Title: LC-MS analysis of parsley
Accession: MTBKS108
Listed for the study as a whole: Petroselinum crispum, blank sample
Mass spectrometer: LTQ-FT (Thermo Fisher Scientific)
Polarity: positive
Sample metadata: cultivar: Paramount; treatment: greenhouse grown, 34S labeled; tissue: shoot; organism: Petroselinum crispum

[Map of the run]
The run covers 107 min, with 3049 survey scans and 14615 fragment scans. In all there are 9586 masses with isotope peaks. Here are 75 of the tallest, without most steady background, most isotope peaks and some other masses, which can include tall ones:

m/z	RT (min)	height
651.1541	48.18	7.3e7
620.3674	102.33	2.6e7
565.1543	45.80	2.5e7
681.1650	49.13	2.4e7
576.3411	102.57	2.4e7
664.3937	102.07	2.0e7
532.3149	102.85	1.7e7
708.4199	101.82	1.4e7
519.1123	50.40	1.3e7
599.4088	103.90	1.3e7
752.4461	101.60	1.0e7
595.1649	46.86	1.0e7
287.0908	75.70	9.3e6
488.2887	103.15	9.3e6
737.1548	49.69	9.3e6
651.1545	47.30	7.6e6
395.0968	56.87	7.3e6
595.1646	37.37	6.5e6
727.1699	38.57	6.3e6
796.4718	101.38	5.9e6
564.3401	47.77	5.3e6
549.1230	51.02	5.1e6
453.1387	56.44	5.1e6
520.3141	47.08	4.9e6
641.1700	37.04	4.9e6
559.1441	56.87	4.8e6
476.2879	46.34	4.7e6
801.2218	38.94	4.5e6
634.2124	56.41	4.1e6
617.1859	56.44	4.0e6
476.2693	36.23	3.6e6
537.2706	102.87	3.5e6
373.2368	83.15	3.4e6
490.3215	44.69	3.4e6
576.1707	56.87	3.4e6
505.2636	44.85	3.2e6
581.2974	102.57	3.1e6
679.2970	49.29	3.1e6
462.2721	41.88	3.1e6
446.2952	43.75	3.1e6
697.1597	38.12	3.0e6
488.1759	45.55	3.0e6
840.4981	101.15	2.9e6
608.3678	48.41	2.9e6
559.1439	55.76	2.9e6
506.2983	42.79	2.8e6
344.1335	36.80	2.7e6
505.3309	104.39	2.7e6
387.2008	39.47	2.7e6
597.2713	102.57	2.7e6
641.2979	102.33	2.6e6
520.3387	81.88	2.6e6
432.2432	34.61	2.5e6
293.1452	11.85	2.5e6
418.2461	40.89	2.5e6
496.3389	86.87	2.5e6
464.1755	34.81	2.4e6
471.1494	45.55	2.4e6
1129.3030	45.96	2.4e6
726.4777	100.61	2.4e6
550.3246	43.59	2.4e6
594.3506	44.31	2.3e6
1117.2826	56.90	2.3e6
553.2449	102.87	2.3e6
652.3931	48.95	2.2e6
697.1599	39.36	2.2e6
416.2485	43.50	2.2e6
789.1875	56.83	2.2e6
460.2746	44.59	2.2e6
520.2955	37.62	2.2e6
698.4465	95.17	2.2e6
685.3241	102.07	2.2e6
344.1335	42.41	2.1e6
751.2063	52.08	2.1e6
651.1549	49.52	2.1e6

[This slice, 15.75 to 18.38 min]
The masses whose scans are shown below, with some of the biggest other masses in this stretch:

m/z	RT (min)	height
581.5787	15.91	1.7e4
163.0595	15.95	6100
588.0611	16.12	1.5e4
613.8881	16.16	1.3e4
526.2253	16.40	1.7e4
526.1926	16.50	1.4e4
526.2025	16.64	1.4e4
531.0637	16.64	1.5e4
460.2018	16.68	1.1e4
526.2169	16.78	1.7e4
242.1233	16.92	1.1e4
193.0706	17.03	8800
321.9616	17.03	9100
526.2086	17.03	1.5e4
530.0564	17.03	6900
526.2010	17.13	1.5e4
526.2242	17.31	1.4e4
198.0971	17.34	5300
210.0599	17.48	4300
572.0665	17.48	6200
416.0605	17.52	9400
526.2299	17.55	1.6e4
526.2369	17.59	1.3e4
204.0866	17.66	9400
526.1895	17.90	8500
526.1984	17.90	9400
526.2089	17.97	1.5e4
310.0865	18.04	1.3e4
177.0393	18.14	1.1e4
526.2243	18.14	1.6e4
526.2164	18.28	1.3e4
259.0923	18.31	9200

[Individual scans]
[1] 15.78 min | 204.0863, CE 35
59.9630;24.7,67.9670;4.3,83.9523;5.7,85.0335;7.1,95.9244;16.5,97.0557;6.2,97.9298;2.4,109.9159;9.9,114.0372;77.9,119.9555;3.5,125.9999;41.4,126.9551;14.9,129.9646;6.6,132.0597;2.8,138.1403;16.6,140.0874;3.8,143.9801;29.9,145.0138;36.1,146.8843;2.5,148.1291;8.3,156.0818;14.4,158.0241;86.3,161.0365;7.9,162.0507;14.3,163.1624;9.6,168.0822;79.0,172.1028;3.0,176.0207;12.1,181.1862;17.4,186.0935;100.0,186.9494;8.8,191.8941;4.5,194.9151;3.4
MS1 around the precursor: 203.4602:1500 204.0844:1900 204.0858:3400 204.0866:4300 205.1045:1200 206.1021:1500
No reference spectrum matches. No formula scored well. Neutral losses: C3H9N to 145.0138. The spectrum may be mixed.

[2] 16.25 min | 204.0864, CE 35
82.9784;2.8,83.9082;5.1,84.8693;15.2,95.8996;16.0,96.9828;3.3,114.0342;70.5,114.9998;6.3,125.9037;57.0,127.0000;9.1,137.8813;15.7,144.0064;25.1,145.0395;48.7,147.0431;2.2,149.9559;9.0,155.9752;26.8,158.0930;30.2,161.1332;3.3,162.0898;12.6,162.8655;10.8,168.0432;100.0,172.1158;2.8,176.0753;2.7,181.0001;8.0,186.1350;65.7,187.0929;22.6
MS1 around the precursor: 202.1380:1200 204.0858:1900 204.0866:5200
Composition C8H14NO5+; not identified further. This scan alone may not settle the call. Some main peaks are unassigned, so the spectrum may be mixed.

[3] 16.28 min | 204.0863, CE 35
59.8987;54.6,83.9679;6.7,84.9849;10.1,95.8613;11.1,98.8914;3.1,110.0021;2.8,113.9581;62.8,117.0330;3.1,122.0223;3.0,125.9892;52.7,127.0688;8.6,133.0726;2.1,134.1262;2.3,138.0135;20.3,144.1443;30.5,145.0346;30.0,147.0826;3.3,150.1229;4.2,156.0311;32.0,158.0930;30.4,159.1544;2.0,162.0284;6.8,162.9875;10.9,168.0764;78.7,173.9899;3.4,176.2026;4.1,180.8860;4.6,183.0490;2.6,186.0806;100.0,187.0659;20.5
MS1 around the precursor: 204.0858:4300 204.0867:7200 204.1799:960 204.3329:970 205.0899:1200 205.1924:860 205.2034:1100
Composition C8H14NO5+; not identified further. This scan alone may not settle the call. Some main peaks are unassigned, so the spectrum may be mixed.

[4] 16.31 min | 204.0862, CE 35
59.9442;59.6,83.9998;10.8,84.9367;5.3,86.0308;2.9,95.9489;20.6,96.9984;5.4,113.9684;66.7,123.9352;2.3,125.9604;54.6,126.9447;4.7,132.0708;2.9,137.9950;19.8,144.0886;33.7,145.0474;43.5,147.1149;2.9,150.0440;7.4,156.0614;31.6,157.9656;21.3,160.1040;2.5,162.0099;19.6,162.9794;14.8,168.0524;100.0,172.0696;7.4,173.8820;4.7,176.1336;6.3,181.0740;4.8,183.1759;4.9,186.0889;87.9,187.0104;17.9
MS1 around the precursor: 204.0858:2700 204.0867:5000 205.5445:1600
Composition C8H14NO5+; not identified further. This scan alone may not settle the call. Some main peaks are unassigned, so the spectrum may be mixed.

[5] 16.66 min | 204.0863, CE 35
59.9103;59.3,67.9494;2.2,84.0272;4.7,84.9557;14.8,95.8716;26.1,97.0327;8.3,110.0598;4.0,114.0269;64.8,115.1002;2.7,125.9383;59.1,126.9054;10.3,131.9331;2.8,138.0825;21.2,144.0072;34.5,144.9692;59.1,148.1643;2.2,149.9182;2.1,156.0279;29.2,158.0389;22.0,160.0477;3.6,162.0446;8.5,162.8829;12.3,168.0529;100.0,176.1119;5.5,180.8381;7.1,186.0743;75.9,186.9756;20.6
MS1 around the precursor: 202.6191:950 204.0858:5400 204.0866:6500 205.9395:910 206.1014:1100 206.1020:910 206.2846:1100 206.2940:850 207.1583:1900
Composition C8H14NO5+; not identified further. This scan alone may not settle the call. Some main peaks are unassigned, so the spectrum may be mixed.

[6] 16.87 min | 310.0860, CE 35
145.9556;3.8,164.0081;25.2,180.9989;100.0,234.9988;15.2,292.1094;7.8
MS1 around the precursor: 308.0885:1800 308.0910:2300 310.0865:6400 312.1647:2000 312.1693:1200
Ion formula probably C13H16N3O4S+. Confidence 0.58.

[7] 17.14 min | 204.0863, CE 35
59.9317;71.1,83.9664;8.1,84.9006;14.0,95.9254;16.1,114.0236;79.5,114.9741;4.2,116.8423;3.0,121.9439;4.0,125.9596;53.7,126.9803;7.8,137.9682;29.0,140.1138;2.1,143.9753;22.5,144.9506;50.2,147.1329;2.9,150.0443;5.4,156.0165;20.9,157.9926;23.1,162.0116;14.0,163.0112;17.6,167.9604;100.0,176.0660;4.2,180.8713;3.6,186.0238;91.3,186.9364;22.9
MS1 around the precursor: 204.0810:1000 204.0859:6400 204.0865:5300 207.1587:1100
Composition C8H14NO5+; not identified further. This scan alone may not settle the call. Some main peaks are unassigned, so the spectrum may be mixed.

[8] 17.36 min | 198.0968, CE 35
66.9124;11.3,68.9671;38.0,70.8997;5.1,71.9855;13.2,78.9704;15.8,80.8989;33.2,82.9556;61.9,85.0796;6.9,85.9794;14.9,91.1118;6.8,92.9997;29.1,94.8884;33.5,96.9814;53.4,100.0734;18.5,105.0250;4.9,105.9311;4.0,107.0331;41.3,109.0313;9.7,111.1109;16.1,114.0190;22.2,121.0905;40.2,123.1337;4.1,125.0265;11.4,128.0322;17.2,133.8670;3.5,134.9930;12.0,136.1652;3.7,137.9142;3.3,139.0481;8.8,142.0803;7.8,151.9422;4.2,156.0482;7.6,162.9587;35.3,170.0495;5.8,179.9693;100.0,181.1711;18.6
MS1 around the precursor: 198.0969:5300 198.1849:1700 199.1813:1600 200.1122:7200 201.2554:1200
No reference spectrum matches. No formula scored well. Neutral losses: C3H9NO2 to 107.0331.

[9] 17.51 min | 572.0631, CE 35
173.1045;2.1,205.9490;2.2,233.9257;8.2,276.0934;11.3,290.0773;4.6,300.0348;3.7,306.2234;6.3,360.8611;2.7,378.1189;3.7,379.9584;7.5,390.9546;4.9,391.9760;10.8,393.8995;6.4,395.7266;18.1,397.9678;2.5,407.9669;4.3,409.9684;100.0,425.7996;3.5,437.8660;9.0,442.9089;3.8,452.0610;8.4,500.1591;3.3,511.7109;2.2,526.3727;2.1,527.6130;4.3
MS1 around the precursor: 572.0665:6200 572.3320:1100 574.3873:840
Reads as inorganic or metal-containing ion. Confidence 0.65.

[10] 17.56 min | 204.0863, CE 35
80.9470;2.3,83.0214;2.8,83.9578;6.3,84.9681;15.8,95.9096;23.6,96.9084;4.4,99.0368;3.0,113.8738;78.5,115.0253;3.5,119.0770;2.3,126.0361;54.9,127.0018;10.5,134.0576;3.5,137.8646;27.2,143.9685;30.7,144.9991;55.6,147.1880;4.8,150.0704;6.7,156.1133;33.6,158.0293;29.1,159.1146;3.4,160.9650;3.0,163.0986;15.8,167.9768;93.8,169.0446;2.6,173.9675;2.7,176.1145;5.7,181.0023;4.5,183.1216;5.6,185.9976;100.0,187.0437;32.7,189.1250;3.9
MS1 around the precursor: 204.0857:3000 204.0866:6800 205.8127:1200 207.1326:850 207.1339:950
Composition C8H14NO5+; not identified further. This scan alone may not settle the call. Some main peaks are unassigned, so the spectrum may be mixed.

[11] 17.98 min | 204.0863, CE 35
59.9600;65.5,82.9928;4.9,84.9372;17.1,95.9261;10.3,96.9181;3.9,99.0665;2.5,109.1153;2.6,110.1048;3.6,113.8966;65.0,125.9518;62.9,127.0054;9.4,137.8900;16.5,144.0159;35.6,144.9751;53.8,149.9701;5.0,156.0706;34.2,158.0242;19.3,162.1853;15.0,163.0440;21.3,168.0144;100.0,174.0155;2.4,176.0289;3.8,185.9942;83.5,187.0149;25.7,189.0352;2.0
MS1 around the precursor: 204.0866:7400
Composition C8H14NO5+; not identified further. This scan alone may not settle the call. Some main peaks are unassigned, so the spectrum may be mixed.

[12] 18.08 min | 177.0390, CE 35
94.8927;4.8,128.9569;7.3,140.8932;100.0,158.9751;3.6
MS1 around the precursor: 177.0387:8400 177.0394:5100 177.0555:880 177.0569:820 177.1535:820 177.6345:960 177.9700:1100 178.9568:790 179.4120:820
Composition C6H9O6+; not identified further. This scan alone may not settle the call. Some main peaks are unassigned, so the spectrum may be mixed. The spectrum may be mixed.

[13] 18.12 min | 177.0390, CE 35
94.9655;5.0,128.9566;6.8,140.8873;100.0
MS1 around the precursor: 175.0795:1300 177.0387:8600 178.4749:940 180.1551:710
Composition C6H9O6+; not identified further. This scan alone may not settle the call. Some main peaks are unassigned, so the spectrum may be mixed.

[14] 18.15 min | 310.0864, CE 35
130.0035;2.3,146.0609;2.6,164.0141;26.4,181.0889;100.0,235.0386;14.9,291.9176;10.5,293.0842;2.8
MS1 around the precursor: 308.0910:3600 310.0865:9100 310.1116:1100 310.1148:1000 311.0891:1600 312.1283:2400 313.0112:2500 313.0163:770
The ion is best explained as C18H13FNO3+.
Assigned peaks:
- 181.0889 C13H11N+•

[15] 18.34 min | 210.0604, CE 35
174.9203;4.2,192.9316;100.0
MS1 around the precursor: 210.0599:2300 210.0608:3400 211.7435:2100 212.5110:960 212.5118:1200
Composition C6H12NO7+; not identified further. This scan alone may not settle the call. Some main peaks are unassigned, so the spectrum may be mixed.

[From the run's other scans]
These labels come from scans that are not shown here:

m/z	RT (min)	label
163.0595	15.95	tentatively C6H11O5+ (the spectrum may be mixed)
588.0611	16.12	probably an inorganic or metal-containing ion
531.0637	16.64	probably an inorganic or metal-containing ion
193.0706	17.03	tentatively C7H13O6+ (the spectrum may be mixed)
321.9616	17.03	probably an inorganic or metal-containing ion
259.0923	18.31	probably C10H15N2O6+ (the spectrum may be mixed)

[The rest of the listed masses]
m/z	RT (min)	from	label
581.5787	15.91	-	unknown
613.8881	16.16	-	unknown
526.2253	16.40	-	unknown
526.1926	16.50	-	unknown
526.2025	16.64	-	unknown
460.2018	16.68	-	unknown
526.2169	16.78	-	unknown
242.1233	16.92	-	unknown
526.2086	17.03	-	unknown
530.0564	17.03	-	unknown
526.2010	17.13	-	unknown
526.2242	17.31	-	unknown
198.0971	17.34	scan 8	unknown
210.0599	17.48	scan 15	probably C6H12NO7+ (the spectrum may be mixed)
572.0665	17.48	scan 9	probably an inorganic or metal-containing ion
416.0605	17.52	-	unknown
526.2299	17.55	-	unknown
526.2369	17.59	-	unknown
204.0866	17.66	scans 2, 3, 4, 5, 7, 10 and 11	probably C8H14NO5+ (the spectrum may be mixed)
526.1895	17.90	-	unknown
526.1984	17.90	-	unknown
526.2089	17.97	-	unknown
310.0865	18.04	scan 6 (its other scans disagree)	tentatively C13H16N3O4S+
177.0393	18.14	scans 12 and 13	probably C6H9O6+ (the spectrum may be mixed)
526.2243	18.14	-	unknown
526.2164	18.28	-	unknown